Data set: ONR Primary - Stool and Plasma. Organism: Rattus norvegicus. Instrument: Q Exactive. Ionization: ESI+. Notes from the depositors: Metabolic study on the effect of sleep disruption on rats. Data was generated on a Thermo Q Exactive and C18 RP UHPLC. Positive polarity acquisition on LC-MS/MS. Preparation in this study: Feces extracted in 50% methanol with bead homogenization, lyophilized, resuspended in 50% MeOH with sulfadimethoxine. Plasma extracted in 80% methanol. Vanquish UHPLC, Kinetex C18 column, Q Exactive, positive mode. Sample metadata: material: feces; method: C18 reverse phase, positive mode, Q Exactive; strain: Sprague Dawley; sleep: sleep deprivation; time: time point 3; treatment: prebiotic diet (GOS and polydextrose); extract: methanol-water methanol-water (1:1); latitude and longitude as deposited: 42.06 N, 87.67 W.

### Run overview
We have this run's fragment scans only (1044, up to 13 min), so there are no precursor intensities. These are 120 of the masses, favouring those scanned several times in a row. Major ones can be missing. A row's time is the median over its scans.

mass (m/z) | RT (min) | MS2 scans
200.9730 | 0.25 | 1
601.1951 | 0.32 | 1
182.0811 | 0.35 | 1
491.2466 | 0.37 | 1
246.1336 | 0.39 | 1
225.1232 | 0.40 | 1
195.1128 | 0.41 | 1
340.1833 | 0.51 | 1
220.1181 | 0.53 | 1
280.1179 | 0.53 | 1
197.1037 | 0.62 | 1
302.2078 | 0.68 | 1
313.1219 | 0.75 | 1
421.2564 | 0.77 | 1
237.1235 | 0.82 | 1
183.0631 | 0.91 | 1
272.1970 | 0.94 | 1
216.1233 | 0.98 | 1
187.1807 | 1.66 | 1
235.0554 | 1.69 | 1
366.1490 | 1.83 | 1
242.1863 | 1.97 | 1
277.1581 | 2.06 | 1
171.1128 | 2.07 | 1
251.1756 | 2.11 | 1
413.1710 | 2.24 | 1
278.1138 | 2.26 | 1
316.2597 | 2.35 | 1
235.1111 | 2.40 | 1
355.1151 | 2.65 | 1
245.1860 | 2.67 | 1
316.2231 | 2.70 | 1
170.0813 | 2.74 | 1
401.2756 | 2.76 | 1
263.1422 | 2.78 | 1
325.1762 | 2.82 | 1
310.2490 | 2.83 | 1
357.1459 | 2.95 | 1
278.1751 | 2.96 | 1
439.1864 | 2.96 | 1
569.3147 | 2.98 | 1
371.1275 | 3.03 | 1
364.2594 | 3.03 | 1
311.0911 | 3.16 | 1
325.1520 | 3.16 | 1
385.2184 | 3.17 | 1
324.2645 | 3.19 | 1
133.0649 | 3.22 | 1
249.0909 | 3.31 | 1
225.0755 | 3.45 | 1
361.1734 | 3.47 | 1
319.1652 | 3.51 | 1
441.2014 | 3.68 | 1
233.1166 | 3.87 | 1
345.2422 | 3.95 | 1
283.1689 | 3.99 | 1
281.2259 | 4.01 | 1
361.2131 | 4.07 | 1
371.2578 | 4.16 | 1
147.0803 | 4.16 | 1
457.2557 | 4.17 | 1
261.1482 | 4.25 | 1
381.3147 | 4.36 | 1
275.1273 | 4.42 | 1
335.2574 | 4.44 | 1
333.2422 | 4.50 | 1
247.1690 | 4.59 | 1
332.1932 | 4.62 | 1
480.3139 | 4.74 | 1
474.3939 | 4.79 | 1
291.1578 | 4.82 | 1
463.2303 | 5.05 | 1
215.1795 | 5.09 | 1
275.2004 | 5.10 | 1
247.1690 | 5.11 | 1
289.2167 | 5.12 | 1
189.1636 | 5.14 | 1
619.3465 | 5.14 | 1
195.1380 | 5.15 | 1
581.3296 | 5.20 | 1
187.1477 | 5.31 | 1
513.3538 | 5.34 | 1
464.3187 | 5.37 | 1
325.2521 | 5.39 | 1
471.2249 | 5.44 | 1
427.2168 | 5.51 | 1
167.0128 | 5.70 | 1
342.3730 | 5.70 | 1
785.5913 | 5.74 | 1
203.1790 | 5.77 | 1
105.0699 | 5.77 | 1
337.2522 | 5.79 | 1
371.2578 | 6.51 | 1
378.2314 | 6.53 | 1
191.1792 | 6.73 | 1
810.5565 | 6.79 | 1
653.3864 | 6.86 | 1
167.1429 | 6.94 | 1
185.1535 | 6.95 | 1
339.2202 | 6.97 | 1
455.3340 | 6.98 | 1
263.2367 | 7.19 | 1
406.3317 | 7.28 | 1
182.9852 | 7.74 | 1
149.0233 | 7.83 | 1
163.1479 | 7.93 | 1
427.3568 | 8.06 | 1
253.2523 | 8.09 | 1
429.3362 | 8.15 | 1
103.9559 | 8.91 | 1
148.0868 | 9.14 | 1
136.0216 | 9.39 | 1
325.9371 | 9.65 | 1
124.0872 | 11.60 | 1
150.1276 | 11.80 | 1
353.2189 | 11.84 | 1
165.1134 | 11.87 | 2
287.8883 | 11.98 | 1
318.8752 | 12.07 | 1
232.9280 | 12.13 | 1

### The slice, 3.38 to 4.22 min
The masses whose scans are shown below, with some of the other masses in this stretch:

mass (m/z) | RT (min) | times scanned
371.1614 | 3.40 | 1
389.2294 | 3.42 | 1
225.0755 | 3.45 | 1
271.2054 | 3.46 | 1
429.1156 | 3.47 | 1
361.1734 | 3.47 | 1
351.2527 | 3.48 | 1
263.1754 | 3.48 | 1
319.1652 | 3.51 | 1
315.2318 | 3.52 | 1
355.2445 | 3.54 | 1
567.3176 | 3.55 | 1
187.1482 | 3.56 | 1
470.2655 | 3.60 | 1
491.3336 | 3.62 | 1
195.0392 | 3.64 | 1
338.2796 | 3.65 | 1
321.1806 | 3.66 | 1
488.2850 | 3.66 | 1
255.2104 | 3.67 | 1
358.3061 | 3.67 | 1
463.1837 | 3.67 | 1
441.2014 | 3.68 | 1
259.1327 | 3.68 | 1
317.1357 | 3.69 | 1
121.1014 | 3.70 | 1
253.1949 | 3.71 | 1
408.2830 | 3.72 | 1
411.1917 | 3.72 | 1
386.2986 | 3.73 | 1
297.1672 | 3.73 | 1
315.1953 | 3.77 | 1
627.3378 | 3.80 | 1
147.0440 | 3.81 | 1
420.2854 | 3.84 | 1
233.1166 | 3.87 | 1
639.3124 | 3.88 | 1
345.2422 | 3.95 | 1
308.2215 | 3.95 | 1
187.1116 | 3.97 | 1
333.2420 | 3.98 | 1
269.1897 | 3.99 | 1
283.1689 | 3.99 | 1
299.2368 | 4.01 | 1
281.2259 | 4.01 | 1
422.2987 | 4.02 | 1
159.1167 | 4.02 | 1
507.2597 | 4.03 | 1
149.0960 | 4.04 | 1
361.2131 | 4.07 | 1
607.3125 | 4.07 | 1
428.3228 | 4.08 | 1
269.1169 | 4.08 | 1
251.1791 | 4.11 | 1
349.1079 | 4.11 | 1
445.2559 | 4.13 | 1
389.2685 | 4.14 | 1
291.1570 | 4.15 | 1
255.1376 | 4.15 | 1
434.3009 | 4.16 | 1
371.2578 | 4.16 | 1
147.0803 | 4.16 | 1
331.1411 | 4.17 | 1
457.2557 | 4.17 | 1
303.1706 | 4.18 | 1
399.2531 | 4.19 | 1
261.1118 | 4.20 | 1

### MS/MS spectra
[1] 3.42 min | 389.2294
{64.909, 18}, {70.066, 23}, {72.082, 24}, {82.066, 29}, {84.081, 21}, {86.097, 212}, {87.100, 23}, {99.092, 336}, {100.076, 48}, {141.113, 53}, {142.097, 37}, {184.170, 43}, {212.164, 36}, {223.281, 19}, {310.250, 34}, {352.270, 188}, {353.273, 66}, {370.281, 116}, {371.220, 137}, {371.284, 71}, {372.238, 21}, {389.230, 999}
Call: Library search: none. Formula: undetermined. Precursor loses H2O to 371.220. Fragments with one fitting formula: 142.097 C6H12N3O+, 141.113 C6H13N4+, 100.076 C5H10NO+, 99.092 C5H11N2+, 86.097 C5H12N+, 84.081 C5H10N+, 72.082 C4H10N+, 70.066 C4H8N+. Possible markers: 86.097 (leucine or isoleucine immonium).

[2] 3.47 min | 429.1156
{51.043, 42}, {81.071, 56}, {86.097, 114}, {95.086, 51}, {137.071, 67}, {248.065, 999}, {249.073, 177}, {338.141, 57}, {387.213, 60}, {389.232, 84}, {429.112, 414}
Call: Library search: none. Formula candidates: C18H17N6O7+, score 0.12. Fragments with one fitting formula: 137.071 C7H9N2O+, 95.086 C7H11+, 86.097 C5H12N+.

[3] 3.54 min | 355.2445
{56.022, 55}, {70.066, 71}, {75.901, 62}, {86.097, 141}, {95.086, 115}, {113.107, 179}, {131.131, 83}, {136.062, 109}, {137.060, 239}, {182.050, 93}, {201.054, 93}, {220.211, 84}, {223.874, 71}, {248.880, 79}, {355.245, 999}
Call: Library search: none. Formula: undetermined. Fragments with one fitting formula: 137.060 C8H9O2+, 136.062 C5H6N5+, 113.107 C6H13N2+, 95.086 C7H11+, 86.097 C5H12N+. Possible markers: 136.062 (protonated adenine), 86.097 (leucine or isoleucine immonium).

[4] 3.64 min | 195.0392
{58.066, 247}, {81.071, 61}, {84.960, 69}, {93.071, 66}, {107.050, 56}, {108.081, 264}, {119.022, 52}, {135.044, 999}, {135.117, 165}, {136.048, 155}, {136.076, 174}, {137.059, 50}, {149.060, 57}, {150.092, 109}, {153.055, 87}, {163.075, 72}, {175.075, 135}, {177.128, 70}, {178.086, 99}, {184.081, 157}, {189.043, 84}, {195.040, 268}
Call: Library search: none. Formula: undetermined.

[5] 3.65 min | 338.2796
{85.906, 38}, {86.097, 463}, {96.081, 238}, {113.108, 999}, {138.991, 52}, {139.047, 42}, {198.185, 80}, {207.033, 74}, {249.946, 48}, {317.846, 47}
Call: Tentative composition C19H36N3O2+. Likely class: Carboxylic acids and derivatives.
Peak formulas, by exact mass:
86.097: C5H12N+
96.081: C6H10N+
113.108: C6H13N2+
198.185: C12H24NO+

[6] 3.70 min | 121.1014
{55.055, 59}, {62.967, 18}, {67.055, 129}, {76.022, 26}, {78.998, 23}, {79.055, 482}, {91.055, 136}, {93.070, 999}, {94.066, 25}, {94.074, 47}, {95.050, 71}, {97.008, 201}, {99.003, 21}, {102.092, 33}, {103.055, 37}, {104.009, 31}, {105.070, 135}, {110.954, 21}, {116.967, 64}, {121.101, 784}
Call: Ion C9H13+, likely [M+H-H2O]+ of C9H14O; structure open. A better scan would help confirm this.
Candidates for C9H14O [M+H-H2O]+, with the chance of each:
0.05 cyclonona-2,6-dien-1-ol, OC1C=CCCC=CCC1
0.03 nona-3,5,7-trien-2-ol, CC=CC=CC=CC(C)O
0.92 something else
Peak formulas, by exact mass:
55.055: C4H7+
67.055: C5H7+
79.055: C6H7+
91.055: C7H7+
93.070: C7H9+
105.070: C8H9+
121.101: C9H13+ (precursor)

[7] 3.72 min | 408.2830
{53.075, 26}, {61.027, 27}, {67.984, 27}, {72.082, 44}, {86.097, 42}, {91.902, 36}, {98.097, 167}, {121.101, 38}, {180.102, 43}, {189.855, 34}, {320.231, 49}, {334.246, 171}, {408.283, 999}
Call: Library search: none. Formula: undetermined. Fragments with one fitting formula: 121.101 C9H13+, 98.097 C6H12N+, 86.097 C5H12N+. Possible markers: 86.097 (leucine or isoleucine immonium).

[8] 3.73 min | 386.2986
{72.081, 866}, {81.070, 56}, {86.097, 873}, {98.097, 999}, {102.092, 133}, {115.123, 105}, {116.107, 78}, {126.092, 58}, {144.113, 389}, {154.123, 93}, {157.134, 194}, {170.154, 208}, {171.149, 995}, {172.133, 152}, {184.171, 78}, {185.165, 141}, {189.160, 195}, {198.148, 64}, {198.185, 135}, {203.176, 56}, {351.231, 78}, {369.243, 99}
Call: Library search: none. Formula: undetermined. Fragments with one fitting formula: 172.133 C9H18NO2+, 170.154 C10H20NO+, 157.134 C8H17N2O+, 154.123 C9H16NO+, 144.113 C6H14N3O+, 126.092 C7H12NO+, 116.107 C6H14NO+, 115.123 C6H15N2+, 102.092 C5H12NO+, 98.097 C6H12N+, 86.097 C5H12N+, 81.070 C6H9+, 72.081 C4H10N+. Possible markers: 86.097 (leucine or isoleucine immonium).

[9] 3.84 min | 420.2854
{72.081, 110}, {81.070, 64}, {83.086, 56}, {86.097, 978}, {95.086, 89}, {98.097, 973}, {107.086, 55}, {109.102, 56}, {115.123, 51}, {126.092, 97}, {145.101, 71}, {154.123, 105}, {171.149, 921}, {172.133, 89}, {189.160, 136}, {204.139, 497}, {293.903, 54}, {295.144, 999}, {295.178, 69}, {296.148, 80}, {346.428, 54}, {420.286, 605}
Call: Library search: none. Formula candidates: C23H38N3O4+, score 0.54. Top candidate: [M+H]+ of C23H37N3O4. If C23H38N3O4+: fragment formulas: 204.139 C13H18NO+, 189.160 C9H21N2O2+, 172.133 C9H18NO2+, 171.149 C9H19N2O+, 154.123 C9H16NO+, 145.101 C11H13+, 126.092 C7H12NO+, 115.123 C6H15N2+, 109.102 C8H13+, 107.086 C8H11+, 98.097 C6H12N+, 95.086 C7H11+, 86.097 C5H12N+, 83.086 C6H11+, 81.070 C6H9+, 72.081 C4H10N+.

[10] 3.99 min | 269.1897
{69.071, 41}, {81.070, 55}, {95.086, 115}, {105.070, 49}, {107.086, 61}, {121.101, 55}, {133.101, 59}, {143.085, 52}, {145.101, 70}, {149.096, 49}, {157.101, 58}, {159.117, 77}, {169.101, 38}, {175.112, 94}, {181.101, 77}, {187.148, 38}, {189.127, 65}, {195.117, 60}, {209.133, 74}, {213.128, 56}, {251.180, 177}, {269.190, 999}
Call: Ion formula C19H25O+; adduct and structure open.
Peak formulas, by exact mass:
69.071: C5H9+
81.070: C6H9+
95.086: C7H11+
105.070: C8H9+
107.086: C8H11+
121.101: C9H13+
133.101: C10H13+
143.085: C11H11+
145.101: C11H13+
149.096: C10H13O+
157.101: C12H13+
159.117: C12H15+
169.101: C13H13+
175.112: C12H15O+
181.101: C14H13+
187.148: C14H19+
189.127: C13H17O+
195.117: C15H15+
209.133: C16H17+
213.128: C15H17O+
251.180: C19H23+
269.190: C19H25O+ (precursor)

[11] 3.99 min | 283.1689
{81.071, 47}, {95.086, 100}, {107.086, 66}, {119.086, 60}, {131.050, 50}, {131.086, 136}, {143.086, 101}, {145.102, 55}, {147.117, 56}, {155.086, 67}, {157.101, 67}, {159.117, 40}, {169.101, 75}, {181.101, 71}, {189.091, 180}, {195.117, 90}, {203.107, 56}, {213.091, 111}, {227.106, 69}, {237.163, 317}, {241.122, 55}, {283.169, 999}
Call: Ion formula C19H23O2+; adduct and structure open.
Peak formulas, by exact mass:
81.071: C6H9+
95.086: C7H11+
107.086: C8H11+
119.086: C9H11+
131.050: C9H7O+
131.086: C10H11+
143.086: C11H11+
145.102: C11H13+
147.117: C11H15+
155.086: C12H11+
157.101: C12H13+
159.117: C12H15+
169.101: C13H13+
181.101: C14H13+
189.091: C12H13O2+
195.117: C15H15+
203.107: C13H15O2+
213.091: C14H13O2+
227.106: C15H15O2+
237.163: C18H21+
241.122: C16H17O2+
283.169: C19H23O2+ (precursor)

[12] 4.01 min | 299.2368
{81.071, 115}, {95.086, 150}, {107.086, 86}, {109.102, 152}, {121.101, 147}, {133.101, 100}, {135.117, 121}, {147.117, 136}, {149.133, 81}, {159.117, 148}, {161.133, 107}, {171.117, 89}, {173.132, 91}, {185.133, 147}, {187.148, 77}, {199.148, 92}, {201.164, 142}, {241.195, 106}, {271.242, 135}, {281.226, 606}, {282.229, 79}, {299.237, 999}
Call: Ion formula C21H31O+; adduct and structure open. Likely class: Steroids and steroid derivatives.
Peak formulas, by exact mass:
81.071: C6H9+
95.086: C7H11+
107.086: C8H11+
109.102: C8H13+
121.101: C9H13+
133.101: C10H13+
135.117: C10H15+
147.117: C11H15+
149.133: C11H17+
159.117: C12H15+
161.133: C12H17+
171.117: C13H15+
173.132: C13H17+
185.133: C14H17+
187.148: C14H19+
199.148: C15H19+
201.164: C15H21+
241.195: C18H25+
271.242: C20H31+
281.226: C21H29+
299.237: C21H31O+ (precursor)

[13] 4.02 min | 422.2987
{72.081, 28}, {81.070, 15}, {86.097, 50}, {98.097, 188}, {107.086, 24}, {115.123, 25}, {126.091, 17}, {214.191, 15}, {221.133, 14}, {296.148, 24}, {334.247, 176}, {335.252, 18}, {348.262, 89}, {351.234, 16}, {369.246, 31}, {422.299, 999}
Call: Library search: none. Formula: undetermined. Fragments with one fitting formula: 126.091 C7H12NO+, 115.123 C6H15N2+, 107.086 C8H11+, 98.097 C6H12N+, 86.097 C5H12N+, 81.070 C6H9+, 72.081 C4H10N+. Possible markers: 86.097 (leucine or isoleucine immonium).

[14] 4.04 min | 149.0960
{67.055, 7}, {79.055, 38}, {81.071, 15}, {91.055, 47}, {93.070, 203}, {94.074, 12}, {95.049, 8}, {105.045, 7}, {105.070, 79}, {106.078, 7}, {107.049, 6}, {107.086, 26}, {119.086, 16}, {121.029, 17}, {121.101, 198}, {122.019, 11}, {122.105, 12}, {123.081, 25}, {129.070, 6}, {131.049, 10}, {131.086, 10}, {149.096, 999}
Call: Ion C10H13O+, likely [M+H]+ of C10H12O; structure open.
Candidates for C10H12O [M+H]+, with the chance of each:
0.05 Mesitaldehyde, Cc1cc(C)c(C=O)c(C)c1
0.03 Cuminaldehyde, CC(C)c1ccc(C=O)cc1
0.03 2,4,5-trimethylbenzaldehyde, Cc1cc(C)c(C=O)cc1C
0.89 something else
Peak formulas, by exact mass:
79.055: C6H7+
81.071: C6H9+
91.055: C7H7+
93.070: C7H9+
95.049: C6H7O+
105.070: C8H9+
107.086: C8H11+
119.086: C9H11+
121.101: C9H13+
123.081: C8H11O+
131.086: C10H11+
149.096: C10H13O+ (precursor)

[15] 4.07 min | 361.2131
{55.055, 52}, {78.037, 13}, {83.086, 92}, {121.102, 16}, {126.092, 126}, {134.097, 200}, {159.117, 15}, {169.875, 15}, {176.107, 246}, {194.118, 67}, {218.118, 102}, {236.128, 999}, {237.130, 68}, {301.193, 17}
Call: Tentative composition C23H30NaO2+. This ion alone may not settle the call. Some main peaks are unassigned, so the spectrum may be mixed.

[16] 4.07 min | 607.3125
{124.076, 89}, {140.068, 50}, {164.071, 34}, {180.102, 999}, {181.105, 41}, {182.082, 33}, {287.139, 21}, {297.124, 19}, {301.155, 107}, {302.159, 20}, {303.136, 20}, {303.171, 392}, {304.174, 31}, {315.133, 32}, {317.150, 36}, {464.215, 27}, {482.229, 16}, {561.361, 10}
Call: Tentative composition C33H43N4O7+. Likely class: Tetrapyrroles and derivatives.
Peak formulas, by exact mass:
124.076: C7H10NO+
180.102: C10H14NO2+
301.155: C17H21N2O3+
303.171: C17H23N2O3+

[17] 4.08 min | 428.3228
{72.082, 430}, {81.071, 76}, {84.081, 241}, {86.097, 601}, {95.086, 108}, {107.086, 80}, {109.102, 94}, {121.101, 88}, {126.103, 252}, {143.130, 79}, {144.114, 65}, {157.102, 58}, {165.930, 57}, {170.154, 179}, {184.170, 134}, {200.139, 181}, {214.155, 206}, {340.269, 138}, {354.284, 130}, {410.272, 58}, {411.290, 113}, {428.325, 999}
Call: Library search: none. Formula: undetermined. Fragments with one fitting formula: 170.154 C10H20NO+, 157.102 C12H13+, 144.114 C6H14N3O+, 143.130 C6H15N4+, 126.103 C6H12N3+, 121.101 C9H13+, 109.102 C8H13+, 107.086 C8H11+, 95.086 C7H11+, 86.097 C5H12N+, 84.081 C5H10N+. Possible markers: 86.097 (leucine or isoleucine immonium), 84.081 (lysine or pipecolate immonium).

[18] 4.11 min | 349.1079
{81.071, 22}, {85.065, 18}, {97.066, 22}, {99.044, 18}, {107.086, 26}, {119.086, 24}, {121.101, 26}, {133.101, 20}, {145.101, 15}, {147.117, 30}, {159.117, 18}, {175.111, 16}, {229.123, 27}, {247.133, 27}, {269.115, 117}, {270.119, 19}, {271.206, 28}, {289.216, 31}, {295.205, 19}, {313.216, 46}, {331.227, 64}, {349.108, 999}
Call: Ion C16H22NaO5S+, likely [M+Na]+ of C16H22O5S; structure open. A better scan would help confirm this.
Peak formulas, by exact mass:
81.071: C6H9+
85.065: C5H9O+
97.066: C6H9O+
99.044: C5H7O2+
107.086: C8H11+
119.086: C9H11+
121.101: C9H13+
133.101: C10H13+
145.101: C11H13+
147.117: C11H15+
159.117: C12H15+
175.111: C12H15O+
247.133: C15H19O3+
269.115: C15H18NaO3+
349.108: C16H22NaO5S+ (precursor)

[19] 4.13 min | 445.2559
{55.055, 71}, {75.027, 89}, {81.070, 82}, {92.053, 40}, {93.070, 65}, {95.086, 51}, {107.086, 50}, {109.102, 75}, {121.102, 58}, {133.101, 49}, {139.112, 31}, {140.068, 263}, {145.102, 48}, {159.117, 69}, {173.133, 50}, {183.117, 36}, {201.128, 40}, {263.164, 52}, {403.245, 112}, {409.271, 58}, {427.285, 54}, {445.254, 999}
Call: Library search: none. Formula: undetermined. Precursor loses C2H2O to 403.245. Fragments with one fitting formula: 173.133 C13H17+, 159.117 C12H15+, 145.102 C11H13+, 139.112 C9H15O+, 133.101 C10H13+, 121.102 C9H13+, 109.102 C8H13+, 107.086 C8H11+, 95.086 C7H11+, 93.070 C7H9+, 81.070 C6H9+.

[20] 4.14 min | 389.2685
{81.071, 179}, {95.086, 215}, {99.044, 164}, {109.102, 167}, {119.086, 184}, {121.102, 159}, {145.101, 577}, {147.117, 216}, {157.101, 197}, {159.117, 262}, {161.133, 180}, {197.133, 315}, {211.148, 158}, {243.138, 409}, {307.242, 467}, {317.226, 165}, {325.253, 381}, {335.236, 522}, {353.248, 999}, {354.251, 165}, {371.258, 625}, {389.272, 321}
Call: Ion C24H37O4+, likely [M+H-2H2O]+ of C24H40O6; structure open.
Candidates, with the chance of each:
0.11 3beta,7alpha,12alpha-Trihydroxychol-5-en-24-oic Acid, CC(CCC(=O)O)C1CCC2C3C(O)C=C4CC(O)CCC4(C)C3CC(O)C12C as [M+H-H2O]+
0.05 CC(CCC(=O)O)C1CCC2C3C(O)C(O)C4CC(O)CCC4(C)C3CC(O)C12C as [M+H-2H2O]+
0.04 CC(CCC(=O)O)C1CCC2C3C(=O)C(O)C4CC(O)CCC4(C)C3CCC12C as [M+H-H2O]+
0.80 something else
Peak formulas, by exact mass:
81.071: C6H9+
95.086: C7H11+
99.044: C5H7O2+
109.102: C8H13+
119.086: C9H11+
121.102: C9H13+
145.101: C11H13+
147.117: C11H15+
157.101: C12H13+
159.117: C12H15+
161.133: C12H17+
197.133: C15H17+
211.148: C16H19+
243.138: C16H19O2+
307.242: C23H31+
325.253: C23H33O+
353.248: C24H33O2+
371.258: C24H35O3+
389.272: C24H37O4+ (precursor)

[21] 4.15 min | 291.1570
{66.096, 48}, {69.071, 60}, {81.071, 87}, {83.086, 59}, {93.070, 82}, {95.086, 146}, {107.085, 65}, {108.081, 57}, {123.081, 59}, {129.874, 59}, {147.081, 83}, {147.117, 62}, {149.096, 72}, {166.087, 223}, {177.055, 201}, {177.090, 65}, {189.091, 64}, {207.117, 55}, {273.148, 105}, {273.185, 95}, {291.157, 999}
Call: Tentative composition C15H24NaO4+. A better scan would help confirm this.

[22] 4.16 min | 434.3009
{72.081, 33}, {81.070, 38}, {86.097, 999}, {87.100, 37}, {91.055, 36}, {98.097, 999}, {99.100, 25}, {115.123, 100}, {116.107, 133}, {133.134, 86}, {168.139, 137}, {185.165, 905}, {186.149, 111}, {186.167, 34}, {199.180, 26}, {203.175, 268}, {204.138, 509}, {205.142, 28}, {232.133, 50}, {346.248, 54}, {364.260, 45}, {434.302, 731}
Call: Tentative composition C24H40N3O4+.
Peak formulas, by exact mass:
86.097: C5H12N+
98.097: C6H12N+
115.123: C6H15N2+
116.107: C6H14NO+
133.134: C6H17N2O+
168.139: C10H18NO+
185.165: C10H21N2O+
186.149: C10H20NO2+
203.175: C10H23N2O2+
204.138: C13H18NO+
232.133: C14H18NO2+
364.260: C20H34N3O3+
434.302: C24H40N3O4+ (precursor)

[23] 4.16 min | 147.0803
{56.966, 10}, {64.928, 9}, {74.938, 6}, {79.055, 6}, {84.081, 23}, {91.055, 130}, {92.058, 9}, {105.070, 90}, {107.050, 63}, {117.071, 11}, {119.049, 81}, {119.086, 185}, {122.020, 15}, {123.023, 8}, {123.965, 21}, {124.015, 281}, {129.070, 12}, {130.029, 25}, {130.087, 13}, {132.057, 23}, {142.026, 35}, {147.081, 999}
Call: Ion formula C10H11O+; adduct and structure open.
Peak formulas, by exact mass:
91.055: C7H7+
105.070: C8H9+
107.050: C7H7O+
119.049: C8H7O+
119.086: C9H11+
129.070: C10H9+
147.081: C10H11O+ (precursor)

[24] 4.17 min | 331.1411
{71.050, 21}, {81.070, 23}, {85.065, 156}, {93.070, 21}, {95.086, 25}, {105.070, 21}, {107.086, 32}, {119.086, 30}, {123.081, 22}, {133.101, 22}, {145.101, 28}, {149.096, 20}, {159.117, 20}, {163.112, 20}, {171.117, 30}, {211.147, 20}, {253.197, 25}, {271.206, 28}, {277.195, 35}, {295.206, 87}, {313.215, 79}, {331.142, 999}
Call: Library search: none. Formula: undetermined. Fragments with one fitting formula: 171.117 C13H15+, 163.112 C11H15O+, 159.117 C12H15+, 145.101 C11H13+, 133.101 C10H13+, 123.081 C8H11O+, 119.086 C9H11+, 107.086 C8H11+, 105.070 C8H9+, 95.086 C7H11+, 93.070 C7H9+, 85.065 C5H9O+, 81.070 C6H9+, 71.050 C4H7O+.

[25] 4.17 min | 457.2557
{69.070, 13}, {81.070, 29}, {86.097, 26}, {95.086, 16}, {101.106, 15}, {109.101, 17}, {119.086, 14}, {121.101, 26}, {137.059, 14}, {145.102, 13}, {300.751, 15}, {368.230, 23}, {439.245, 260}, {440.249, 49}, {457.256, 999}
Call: Ion C25H38NaO6+, likely [M+Na]+ of C25H38O6; structure open.
Peak formulas, by exact mass:
69.070: C5H9+
81.070: C6H9+
95.086: C7H11+
109.101: C8H13+
119.086: C9H11+
121.101: C9H13+
137.059: C8H9O2+
145.102: C11H13+
439.245: C25H36NaO5+
457.256: C25H38NaO6+ (precursor)

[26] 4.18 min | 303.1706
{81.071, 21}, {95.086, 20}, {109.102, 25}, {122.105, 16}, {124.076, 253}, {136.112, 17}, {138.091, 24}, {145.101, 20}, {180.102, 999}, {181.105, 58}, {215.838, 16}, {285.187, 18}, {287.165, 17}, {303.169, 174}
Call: Tentative composition C17H23N2O3+.
Peak formulas, by exact mass:
124.076: C7H10NO+
180.102: C10H14NO2+
303.169: C17H23N2O3+ (precursor)

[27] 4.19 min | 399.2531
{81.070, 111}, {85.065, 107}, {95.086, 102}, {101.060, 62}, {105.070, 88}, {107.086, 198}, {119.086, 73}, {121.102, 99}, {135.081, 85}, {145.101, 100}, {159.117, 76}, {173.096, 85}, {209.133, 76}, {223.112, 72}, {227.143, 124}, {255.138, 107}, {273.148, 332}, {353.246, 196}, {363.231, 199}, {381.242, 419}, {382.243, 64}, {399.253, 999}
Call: Ion formula C25H35O4+; adduct and structure open.
Peak formulas, by exact mass:
81.070: C6H9+
85.065: C5H9O+
95.086: C7H11+
101.060: C5H9O2+
105.070: C8H9+
107.086: C8H11+
119.086: C9H11+
121.102: C9H13+
135.081: C9H11O+
145.101: C11H13+
159.117: C12H15+
173.096: C12H13O+
209.133: C16H17+
223.112: C16H15O+
227.143: C16H19O+
255.138: C17H19O2+
399.253: C25H35O4+ (precursor)

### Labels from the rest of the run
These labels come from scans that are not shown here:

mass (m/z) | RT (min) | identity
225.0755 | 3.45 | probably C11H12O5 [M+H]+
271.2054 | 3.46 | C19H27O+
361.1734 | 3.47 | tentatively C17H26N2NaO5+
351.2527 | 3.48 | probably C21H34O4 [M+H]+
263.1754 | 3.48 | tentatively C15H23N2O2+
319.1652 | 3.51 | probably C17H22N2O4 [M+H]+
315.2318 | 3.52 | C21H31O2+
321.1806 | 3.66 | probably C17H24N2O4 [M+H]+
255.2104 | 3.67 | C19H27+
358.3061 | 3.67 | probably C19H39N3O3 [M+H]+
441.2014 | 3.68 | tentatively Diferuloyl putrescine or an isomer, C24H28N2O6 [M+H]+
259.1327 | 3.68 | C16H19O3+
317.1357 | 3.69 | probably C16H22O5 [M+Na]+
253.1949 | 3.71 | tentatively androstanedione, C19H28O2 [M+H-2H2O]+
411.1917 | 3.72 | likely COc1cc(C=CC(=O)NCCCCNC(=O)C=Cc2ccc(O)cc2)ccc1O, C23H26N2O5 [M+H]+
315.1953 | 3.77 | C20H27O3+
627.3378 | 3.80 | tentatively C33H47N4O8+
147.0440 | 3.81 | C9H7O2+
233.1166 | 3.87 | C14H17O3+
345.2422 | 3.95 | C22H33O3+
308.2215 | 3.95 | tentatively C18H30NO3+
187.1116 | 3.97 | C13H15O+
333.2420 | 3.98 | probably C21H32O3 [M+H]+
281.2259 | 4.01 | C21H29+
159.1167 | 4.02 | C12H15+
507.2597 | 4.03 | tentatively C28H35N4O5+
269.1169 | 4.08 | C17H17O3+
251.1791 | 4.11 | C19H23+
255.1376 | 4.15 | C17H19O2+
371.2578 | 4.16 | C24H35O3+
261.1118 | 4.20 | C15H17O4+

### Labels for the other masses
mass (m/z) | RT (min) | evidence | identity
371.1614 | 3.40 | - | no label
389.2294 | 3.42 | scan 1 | no label
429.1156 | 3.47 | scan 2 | no label
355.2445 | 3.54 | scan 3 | no label
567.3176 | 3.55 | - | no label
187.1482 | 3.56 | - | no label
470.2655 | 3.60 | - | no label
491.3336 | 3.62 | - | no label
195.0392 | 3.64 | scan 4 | no label
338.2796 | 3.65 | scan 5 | tentatively C19H36N3O2+
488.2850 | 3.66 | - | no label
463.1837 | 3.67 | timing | probably [M+Na]+ of the molecule that gives 441.2014 (tentatively Diferuloyl putrescine or an isomer)
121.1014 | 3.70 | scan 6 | probably C9H14O [M+H-H2O]+
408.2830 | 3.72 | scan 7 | no label
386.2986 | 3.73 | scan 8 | no label
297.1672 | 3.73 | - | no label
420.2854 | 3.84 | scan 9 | no label
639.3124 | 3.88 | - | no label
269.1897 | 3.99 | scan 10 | C19H25O+
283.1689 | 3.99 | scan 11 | C19H23O2+
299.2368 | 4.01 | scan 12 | C21H31O+
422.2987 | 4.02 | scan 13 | no label
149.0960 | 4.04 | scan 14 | probably C10H12O [M+H]+
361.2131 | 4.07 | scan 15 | tentatively C23H30NaO2+ (the spectrum may be mixed)
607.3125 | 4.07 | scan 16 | tentatively C33H43N4O7+
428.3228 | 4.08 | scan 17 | no label
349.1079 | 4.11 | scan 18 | probably C16H22O5S [M+Na]+
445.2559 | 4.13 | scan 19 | no label
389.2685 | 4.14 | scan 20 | probably C24H40O6 [M+H-2H2O]+
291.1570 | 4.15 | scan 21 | tentatively C15H24NaO4+
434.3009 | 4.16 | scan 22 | tentatively C24H40N3O4+
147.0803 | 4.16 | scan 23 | C10H11O+
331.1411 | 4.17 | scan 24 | no label
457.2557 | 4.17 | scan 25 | probably C25H38O6 [M+Na]+
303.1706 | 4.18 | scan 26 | tentatively C17H23N2O3+
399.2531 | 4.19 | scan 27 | C25H35O4+

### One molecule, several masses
- At 3.68 min, 2 masses probably come from one molecule, tentatively Diferuloyl putrescine or an isomer (C24H28N2O6): 441.2014 [M+H]+ and 463.1837 [M+Na]+.